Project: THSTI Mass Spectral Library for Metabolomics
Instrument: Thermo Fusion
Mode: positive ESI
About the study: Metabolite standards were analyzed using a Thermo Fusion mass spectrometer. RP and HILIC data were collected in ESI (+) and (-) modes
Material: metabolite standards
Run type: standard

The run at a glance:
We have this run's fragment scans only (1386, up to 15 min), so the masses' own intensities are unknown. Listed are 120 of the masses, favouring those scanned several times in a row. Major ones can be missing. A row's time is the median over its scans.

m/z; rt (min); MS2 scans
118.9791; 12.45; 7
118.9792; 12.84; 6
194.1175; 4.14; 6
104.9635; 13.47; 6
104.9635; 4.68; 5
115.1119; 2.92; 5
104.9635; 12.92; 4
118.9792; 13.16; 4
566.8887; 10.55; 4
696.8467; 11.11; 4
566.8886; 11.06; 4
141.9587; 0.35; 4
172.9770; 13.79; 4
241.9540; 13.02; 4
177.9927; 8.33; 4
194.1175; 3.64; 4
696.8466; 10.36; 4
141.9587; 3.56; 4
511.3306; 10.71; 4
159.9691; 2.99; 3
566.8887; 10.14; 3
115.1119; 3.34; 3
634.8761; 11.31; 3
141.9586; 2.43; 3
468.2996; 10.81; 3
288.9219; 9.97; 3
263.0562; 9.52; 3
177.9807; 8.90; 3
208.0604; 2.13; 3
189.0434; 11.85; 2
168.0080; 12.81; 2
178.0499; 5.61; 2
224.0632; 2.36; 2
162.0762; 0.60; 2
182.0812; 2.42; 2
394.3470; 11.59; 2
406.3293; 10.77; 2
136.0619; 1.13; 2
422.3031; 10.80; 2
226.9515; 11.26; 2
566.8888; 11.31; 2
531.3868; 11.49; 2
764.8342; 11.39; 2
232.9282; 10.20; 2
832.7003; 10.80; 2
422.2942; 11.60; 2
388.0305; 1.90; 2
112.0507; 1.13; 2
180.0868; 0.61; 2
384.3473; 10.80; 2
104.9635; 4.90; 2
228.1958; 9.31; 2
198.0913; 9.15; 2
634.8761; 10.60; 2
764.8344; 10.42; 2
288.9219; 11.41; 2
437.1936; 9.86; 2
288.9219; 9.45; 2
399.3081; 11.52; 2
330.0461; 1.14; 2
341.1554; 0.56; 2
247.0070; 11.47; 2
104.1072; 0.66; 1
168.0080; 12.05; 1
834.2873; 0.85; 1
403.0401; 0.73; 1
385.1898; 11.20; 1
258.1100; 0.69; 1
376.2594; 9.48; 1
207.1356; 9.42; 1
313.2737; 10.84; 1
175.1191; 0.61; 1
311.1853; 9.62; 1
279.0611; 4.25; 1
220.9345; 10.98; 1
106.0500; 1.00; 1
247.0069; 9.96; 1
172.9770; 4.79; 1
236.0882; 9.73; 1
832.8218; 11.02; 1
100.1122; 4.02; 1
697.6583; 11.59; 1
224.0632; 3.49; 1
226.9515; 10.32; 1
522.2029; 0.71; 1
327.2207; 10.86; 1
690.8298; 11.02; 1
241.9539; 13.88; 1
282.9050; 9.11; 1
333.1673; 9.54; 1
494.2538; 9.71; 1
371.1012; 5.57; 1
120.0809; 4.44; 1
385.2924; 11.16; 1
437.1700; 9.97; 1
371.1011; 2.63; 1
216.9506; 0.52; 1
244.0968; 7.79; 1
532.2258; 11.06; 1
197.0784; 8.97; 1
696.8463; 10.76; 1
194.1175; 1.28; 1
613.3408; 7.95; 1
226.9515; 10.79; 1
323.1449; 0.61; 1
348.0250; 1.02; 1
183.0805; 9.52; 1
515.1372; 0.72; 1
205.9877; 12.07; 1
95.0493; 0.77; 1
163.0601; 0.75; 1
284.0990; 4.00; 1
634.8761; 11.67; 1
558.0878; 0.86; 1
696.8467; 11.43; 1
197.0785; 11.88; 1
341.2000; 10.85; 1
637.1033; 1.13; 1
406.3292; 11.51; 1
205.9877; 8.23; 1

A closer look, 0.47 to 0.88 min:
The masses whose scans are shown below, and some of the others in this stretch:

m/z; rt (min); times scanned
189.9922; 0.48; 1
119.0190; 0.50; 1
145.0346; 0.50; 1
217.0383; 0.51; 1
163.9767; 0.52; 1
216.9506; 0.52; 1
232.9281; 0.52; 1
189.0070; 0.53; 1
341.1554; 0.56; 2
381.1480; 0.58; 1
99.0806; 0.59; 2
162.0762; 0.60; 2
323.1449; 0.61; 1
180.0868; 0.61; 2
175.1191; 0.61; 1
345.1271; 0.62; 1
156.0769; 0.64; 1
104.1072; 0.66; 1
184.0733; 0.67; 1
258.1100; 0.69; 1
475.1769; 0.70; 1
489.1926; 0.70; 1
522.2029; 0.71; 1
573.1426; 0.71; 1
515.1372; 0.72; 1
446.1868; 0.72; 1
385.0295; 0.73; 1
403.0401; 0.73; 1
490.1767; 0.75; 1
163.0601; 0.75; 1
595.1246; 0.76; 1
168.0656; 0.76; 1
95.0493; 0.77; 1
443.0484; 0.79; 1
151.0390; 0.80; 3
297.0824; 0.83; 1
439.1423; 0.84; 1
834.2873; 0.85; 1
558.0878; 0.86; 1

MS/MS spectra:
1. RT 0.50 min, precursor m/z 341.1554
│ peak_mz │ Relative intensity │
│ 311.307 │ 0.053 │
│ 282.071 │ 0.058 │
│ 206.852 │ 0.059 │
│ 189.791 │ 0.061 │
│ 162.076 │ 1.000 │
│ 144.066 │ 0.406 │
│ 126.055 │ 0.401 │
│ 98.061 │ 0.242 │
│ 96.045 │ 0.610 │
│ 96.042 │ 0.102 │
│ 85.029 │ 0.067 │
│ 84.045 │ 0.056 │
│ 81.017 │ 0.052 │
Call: Tentatively beta-GlcpN-(1->3)-GlcpN, NC1C(OC2C(N)C(O)OC(CO)C2O)OC(CO)C(O)C1O or a related isomer (C12H24N2O9, [M+H]+). Class: Organooxygen compounds.
Assigned peaks:
  162.076: C6H12NO4+
  144.066: C6H10NO3+
  126.055: C6H8NO2+
  98.061: C5H8NO+
  96.045: C5H6NO+
  85.029: C4H5O2+
  84.045: C4H6NO+

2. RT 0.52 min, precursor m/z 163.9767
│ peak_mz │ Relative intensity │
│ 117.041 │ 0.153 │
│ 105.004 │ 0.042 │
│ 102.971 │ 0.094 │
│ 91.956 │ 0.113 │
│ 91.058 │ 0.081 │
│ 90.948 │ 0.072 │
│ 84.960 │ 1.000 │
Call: Reads as inorganic or metal-containing ion.

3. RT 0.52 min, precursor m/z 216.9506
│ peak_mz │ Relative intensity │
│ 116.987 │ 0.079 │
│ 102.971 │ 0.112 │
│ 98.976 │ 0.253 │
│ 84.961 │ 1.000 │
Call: Reads as inorganic or metal-containing ion.

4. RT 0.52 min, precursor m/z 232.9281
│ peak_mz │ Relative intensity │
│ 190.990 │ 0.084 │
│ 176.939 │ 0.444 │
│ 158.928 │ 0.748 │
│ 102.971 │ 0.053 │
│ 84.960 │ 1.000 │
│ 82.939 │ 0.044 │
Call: Reads as inorganic or metal-containing ion.

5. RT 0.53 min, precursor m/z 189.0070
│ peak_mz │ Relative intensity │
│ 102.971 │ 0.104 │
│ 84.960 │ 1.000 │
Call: Reads as inorganic or metal-containing ion.

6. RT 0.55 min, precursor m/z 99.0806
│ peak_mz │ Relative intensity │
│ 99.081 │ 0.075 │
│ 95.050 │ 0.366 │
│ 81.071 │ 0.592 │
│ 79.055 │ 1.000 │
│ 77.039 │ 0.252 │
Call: Ion C6H11O+, likely [M+H]+ of C6H10O; structure open.

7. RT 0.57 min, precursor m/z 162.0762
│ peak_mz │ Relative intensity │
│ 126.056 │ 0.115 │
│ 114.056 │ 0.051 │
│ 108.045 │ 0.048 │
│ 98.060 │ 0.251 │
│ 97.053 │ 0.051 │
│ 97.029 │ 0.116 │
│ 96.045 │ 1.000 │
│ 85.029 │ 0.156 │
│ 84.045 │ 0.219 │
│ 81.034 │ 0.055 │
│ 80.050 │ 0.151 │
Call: The ion is C6H12NO4+. Class: Organooxygen compounds. Possibly formed in the source.
Assigned peaks:
  126.056: C6H8NO2+ loss of 2 H2O
  114.056: C5H8NO2+ loss of CH4O2
  108.045: C6H6NO+ loss of 3 H2O
  98.060: C5H8NO+ loss of CH2O2 + H2O
  97.029: C5H5O2+
  96.045: C5H6NO+
  85.029: C4H5O2+ loss of C2H7NO2
  84.045: C4H6NO+ loss of C2H6O3
  81.034: C5H5O+
  80.050: C5H6N+

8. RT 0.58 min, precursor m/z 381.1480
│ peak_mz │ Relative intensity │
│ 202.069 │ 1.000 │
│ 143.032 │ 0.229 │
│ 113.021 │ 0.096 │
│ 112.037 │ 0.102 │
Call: The ion is C12H26N2NaO10+.
Assigned peaks:
  202.069: C6H13NNaO5+
  143.032: C4H8NaO4+
  113.021: C3H6NaO3+
  112.037: C3H7NNaO2+

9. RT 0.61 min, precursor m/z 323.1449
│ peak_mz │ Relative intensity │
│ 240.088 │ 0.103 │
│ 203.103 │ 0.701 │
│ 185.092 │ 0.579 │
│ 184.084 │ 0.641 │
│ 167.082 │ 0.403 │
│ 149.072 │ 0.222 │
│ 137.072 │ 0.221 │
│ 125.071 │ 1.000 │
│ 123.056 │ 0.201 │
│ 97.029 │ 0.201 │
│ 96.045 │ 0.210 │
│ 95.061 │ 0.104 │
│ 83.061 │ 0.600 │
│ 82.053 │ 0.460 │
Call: Elutes with scan 1, and together they fit one molecule, C12H24N2O9, as [M+H]+ there and [M+H-H2O]+ here. That would make the ion C12H23N2O8+.
Assigned peaks:
  240.088: C11H14NO5+
  203.103: C8H15N2O4+
  185.092: C8H13N2O3+
  184.084: C8H12N2O3+•
  167.082: C8H11N2O2+
  149.072: C8H9N2O+
  137.072: C7H9N2O+
  125.071: C6H9N2O+
  123.056: C6H7N2O+
  97.029: C5H5O2+
  96.045: C5H6NO+
  95.061: C5H7N2+
  83.061: C4H7N2+

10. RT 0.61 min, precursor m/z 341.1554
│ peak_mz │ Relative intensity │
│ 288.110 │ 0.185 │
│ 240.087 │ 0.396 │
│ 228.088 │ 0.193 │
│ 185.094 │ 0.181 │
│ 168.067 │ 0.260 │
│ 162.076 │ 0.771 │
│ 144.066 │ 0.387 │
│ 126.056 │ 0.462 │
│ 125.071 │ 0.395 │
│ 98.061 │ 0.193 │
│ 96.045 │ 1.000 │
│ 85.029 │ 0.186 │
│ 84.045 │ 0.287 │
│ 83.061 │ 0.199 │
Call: Likely Glycan Chitobiose, NC1C(OC2C(CO)OC(O)C(N)C2O)OC(CO)C(O)C1O or a close isomer (C12H24N2O9, [M+H]+).
Assigned peaks:
  240.087: C11H14NO5+
  228.088: C10H14NO5+
  185.094: C8H13N2O3+
  168.067: C8H10NO3+
  162.076: C6H12NO4+
  144.066: C6H10NO3+
  126.056: C6H8NO2+
  125.071: C6H9N2O+
  98.061: C5H8NO+
  96.045: C5H6NO+
  85.029: C4H5O2+
  84.045: C4H6NO+
  83.061: C4H7N2+
Structure candidates for C12H24N2O9 [M+H]+, most likely first:
  Glycan Chitobiose, NC1C(OC2C(CO)OC(O)C(N)C2O)OC(CO)C(O)C1O (0.48)
  lactosediamine, NC(C=O)C(O)C(OC1OC(CO)C(O)C(O)C1N)C(O)CO (0.13)
  NC1C(O)C(O)C(CO)OC1C1(O)OC(CO)C(O)C(O)C1N (0.07)
  beta-GlcpN-(1->3)-GlcpN, NC1C(OC2C(N)C(O)OC(CO)C2O)OC(CO)C(O)C1O (0.04)
  something else (0.28)

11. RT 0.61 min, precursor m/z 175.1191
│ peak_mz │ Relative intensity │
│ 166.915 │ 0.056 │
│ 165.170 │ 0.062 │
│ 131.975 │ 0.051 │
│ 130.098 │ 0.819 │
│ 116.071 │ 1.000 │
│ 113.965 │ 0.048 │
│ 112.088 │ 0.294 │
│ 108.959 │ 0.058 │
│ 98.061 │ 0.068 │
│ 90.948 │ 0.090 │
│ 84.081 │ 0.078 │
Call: [M+H]+ of C6H14N4O2, probably Arginine, NC(N)=NCCCC(N)C(=O)O.
Assigned peaks:
  130.098: C5H12N3O+ loss of CH3NO
  116.071: C5H10NO2+ (*CCCC(N)C(=O)O)
  112.088: C5H10N3+ loss of CH5NO2
  98.061: C5H8NO+ loss of CH7N3O
  84.081: C5H10N+ loss of CH5N3O2
Structure candidates for C6H14N4O2 [M+H]+, most likely first:
  Arginine, NC(N)=NCCCC(N)C(=O)O (0.88)
  something else (0.12)

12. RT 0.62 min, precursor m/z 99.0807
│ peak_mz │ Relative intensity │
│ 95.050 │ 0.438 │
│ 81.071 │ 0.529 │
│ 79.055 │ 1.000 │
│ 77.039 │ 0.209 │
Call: Ion C6H11O+, likely [M+H]+ of C6H10O; structure open.

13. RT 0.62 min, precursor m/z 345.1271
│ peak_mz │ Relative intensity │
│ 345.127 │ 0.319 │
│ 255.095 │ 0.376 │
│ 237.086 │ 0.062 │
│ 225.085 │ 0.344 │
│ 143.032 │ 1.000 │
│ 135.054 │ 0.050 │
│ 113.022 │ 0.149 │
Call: Ion C12H22N2NaO8+, likely [M+Na]+ of C12H22N2O8; structure open.
Assigned peaks:
  345.127: precursor
  237.086: C9H14N2NaO4+
  225.085: C8H14N2NaO4+
  143.032: C4H8NaO4+
  135.054: C5H8N2NaO+
  113.022: C3H6NaO3+
Structure candidates for C12H22N2O8 [M+Na]+, most likely first:
  OCC(O)C(O)C(O)C1C=NC(C(O)C(O)C(O)CO)C=N1 (0.13)
  something else (0.87)

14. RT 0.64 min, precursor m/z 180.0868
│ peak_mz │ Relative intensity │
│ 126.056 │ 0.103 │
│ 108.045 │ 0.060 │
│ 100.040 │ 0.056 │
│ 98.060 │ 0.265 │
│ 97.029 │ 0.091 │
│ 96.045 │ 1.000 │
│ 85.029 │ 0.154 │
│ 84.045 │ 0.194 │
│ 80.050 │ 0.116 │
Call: The ion is C6H14NO5+. Class: Organooxygen compounds.
Assigned peaks:
  126.056: C6H8NO2+ loss of 3 H2O
  108.045: C6H6NO+
  100.040: C4H6NO2+
  98.060: C5H8NO+
  97.029: C5H5O2+
  96.045: C5H6NO+
  85.029: C4H5O2+
  84.045: C4H6NO+
  80.050: C5H6N+

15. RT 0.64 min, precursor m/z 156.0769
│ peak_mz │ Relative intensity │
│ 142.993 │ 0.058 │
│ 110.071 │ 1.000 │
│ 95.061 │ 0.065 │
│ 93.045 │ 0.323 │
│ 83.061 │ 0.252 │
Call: Tentatively histidine, NC(Cc1c[nH]cn1)C(=O)O (C6H9N3O2, [M+H]+).
Assigned peaks:
  110.071: C5H8N3+ loss of CH2O2
  95.061: C5H7N2+ loss of CH3NO2
  93.045: C5H5N2+ loss of CH5NO2
  83.061: C4H7N2+ loss of C2H3NO2
Structure candidates for C6H9N3O2 [M+H]+, most likely first:
  histidine, NC(Cc1c[nH]cn1)C(=O)O (0.64)
  something else (0.36)

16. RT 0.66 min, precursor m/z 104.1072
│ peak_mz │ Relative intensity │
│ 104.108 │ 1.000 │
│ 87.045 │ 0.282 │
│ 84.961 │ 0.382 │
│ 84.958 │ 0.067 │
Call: Tentative composition C5H14NO+. Possibly formed in the source.

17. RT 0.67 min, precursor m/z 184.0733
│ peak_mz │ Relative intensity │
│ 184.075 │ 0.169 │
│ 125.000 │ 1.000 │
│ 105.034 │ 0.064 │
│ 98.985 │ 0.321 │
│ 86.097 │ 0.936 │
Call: Best structure, with high confidence: Phosphocholine, C[N+](C)(C)CCOP(=O)([O-])O (C5H15NO4P, [M]+).
Assigned peaks:
  184.075: precursor
  125.000: C2H6O4P+ loss of C3H9N
  98.985: H4O4P+ loss of C5H11N
  86.097: C5H12N+ loss of H3PO4
Structure candidates for C5H14NO4P [M]+, most likely first:
  Phosphocholine, C[N+](C)(C)CCOP(=O)([O-])O (0.95)
  something else (0.05)

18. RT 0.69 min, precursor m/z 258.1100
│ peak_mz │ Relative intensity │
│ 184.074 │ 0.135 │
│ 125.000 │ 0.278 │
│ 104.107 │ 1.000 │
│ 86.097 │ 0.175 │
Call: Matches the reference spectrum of Glycero-3-phosphocholine. Formula C8H20NO6P, ion [M+H]+, structure C[N+](C)(C)CCOP(=O)([O-])OCC(O)CO. A positional isomer or stereoisomer could give the same spectrum.
Assigned peaks:
  184.074: C5H15NO4P+ loss of C3H6O2
  125.000: C2H6O4P+
  104.107: C5H14NO+
  86.097: C5H12N+

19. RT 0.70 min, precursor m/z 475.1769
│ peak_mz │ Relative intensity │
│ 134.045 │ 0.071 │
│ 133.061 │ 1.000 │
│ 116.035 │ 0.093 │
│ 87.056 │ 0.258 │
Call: Small ions: 116.035 C4H6NO3+, 87.056 C3H7N2O+. Ranked ion formulas (unconfirmed): C16H31N2O14+ 0.46. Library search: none.

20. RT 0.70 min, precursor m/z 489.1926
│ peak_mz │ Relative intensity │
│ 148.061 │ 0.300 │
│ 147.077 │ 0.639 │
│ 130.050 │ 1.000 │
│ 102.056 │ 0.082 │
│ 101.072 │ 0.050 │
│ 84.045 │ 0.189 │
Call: Small ions: 147.077 C5H11N2O3+, 130.050 C5H8NO3+, 102.056 C4H8NO2+, 101.072 C4H9N2O+, 84.045 C4H6NO+. Often a marker: 84.045 (glutamate or glutamine fragment); isomers are possible. No formula scored well. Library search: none.

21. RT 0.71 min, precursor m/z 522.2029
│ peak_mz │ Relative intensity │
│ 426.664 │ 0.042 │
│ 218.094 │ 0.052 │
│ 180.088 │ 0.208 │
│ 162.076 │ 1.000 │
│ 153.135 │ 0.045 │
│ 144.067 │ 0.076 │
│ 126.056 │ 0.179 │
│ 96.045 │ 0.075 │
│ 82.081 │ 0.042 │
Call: Small ions: 144.067 C6H10NO3+, 126.056 C6H8NO2+, 96.045 C5H6NO+. No formula scored well. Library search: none.

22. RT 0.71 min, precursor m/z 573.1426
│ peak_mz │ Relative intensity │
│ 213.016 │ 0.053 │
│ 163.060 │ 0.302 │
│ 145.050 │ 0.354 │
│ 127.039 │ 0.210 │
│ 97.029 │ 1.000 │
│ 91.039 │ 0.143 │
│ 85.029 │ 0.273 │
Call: Small ions: 127.039 C6H7O3+, 97.029 C5H5O2+, 91.039 C3H7O3+, 85.029 C4H5O2+. No formula scored well. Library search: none.

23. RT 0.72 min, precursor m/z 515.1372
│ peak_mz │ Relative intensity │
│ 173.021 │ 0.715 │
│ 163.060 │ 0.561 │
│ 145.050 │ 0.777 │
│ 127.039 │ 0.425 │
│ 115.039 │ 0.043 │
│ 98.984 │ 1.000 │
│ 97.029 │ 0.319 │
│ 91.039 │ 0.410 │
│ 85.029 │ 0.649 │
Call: Small ions: 127.039 C6H7O3+, 97.029 C5H5O2+, 91.039 C3H7O3+, 85.029 C4H5O2+. No formula scored well. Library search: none.

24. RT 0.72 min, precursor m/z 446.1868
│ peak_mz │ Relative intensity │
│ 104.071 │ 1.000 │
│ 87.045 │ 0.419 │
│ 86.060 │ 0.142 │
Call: Small ions: 104.071 C4H10NO2+, 87.045 C4H7O2+, 86.060 C4H8NO+. Ranked ion formulas (unconfirmed): C16H32NO13+ 0.60; C29H24N3O2+ 0.38. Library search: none.

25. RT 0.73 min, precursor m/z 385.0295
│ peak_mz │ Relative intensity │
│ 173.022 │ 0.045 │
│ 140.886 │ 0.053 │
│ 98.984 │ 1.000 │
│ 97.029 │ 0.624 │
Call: Small ions: 97.029 C5H5O2+. Ranked ion formulas (unconfirmed): C13H15NaO10P+ 0.45; C8H19O13P2+ 0.28. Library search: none.

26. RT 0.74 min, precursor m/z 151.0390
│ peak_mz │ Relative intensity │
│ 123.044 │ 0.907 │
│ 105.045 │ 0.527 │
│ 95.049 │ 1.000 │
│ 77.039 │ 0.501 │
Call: Ion C8H7O3+, likely [M+H]+ of C8H6O3; structure open.
Assigned peaks:
  123.044: C7H7O2+ loss of CO
  95.049: C6H7O+ loss of C2O2
  77.039: C6H5+ loss of C2H2O3

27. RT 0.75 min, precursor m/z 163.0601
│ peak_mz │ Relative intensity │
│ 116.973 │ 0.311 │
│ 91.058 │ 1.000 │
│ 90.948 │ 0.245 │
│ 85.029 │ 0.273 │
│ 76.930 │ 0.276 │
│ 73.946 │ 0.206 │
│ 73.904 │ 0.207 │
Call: The ion is C6H11O5+. Some main peaks are unassigned, so the spectrum may be mixed.

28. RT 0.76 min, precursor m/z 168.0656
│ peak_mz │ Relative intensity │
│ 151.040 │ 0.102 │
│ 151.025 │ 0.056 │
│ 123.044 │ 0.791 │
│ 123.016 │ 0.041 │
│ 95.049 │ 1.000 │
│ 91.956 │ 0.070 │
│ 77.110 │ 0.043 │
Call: Appears at about the same time as scan 26, and together they fit one molecule, C8H6O3, as [M+H]+ there and [M+NH4]+ here. That would make the ion C8H10NO3+.
Assigned peaks:
  151.040: C8H7O3+ loss of NH3
  123.044: C7H7O2+ loss of CH3NO
  95.049: C6H7O+ loss of C2H3NO2

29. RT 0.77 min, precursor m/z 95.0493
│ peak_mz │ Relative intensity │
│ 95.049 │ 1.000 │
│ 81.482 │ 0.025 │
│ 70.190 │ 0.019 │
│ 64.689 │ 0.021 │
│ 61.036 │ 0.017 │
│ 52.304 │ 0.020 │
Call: The ion is C6H7O+. Possibly formed in the source.

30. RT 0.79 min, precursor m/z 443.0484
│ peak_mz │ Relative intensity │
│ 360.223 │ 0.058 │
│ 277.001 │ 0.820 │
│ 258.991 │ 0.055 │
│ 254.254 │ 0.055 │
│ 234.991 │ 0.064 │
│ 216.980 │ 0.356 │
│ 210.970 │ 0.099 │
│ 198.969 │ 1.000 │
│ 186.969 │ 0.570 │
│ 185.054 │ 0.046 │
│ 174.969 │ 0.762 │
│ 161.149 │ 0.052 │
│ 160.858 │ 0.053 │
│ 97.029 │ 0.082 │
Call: Small ions: 97.029 C5H5O2+. No formula scored well. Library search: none.

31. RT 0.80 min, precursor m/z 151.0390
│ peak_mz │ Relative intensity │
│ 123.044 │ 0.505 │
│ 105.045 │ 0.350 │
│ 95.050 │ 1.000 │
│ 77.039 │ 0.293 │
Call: Ion C8H7O3+, likely [M+H]+ of C8H6O3; structure open.
Assigned peaks:
  123.044: C7H7O2+ loss of CO
  95.050: C6H7O+ loss of C2O2
  77.039: C6H5+ loss of C2H2O3

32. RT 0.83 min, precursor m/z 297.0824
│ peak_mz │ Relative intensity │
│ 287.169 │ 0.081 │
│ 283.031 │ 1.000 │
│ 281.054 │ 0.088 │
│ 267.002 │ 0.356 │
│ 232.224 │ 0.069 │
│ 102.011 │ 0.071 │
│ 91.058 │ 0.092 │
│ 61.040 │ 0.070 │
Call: Likely iron adduct ion: FeC10H25O4S+.

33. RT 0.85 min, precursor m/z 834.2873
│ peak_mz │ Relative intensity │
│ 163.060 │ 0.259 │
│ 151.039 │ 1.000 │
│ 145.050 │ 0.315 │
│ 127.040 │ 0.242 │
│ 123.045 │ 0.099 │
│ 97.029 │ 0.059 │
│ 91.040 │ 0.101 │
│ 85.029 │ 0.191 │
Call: Tentative composition C32H52NO24+.
Assigned peaks:
  163.060: C6H11O5+
  151.039: C8H7O3+
  145.050: C6H9O4+
  127.040: C6H7O3+
  123.045: C7H7O2+
  97.029: C5H5O2+
  91.040: C3H7O3+
  85.029: C4H5O2+

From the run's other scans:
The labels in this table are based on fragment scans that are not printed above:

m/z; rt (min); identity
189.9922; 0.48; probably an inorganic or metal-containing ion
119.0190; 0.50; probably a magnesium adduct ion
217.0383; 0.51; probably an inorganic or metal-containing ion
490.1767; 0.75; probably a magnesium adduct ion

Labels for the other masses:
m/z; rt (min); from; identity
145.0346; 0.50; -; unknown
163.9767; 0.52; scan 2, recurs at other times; probably an inorganic or metal-containing ion (perhaps background, or a peak's tail)
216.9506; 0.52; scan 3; probably an inorganic or metal-containing ion
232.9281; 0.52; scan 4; probably an inorganic or metal-containing ion
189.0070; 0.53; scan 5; probably an inorganic or metal-containing ion
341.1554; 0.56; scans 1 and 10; likely Glycan Chitobiose or an isomer, C12H24N2O9 [M+H]+
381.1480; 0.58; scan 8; C12H26N2NaO10+
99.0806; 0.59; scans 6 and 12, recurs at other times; probably C6H10O [M+H]+ (perhaps background, or a peak's tail)
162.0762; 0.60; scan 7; C6H12NO4+
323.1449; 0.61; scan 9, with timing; probably [M+H-H2O]+ of the molecule that gives 341.1554 (likely Glycan Chitobiose or an isomer)
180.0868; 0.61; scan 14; C6H14NO5+
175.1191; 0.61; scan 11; likely Arginine, C6H14N4O2 [M+H]+
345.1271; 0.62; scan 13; probably C12H22N2O8 [M+Na]+
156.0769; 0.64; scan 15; tentatively histidine, C6H9N3O2 [M+H]+
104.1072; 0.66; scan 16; tentatively C5H14NO+
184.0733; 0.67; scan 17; Phosphocholine, C5H15NO4P [M]+
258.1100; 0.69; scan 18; putatively Glycero-3-phosphocholine, C8H20NO6P [M+H]+
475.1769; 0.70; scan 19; unknown
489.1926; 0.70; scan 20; unknown
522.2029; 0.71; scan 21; unknown
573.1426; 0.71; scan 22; unknown
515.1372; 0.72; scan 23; unknown
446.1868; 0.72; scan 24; unknown
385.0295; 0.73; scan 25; unknown
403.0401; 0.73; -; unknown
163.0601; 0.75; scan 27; probably C6H11O5+ (the spectrum may be mixed)
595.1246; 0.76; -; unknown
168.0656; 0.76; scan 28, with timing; probably [M+NH4]+ of the molecule that gives 151.0390 (C8H6O3)
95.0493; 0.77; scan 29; probably C6H7O+
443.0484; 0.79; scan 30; unknown
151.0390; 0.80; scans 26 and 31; probably C8H6O3 [M+H]+
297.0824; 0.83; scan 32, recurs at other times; probably an iron adduct ion (perhaps background, or a peak's tail)
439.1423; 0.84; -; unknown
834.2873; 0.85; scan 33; tentatively C32H52NO24+
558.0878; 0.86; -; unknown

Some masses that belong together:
- At 0.56 min, 2 masses probably come from one molecule, likely Glycan Chitobiose or an isomer (C12H24N2O9): 341.1554 [M+H]+ and 323.1449 [M+H-H2O]+.
- At 0.80 min, 2 masses probably come from one molecule, C8H6O3: 151.0390 [M+H]+ and 168.0656 [M+NH4]+.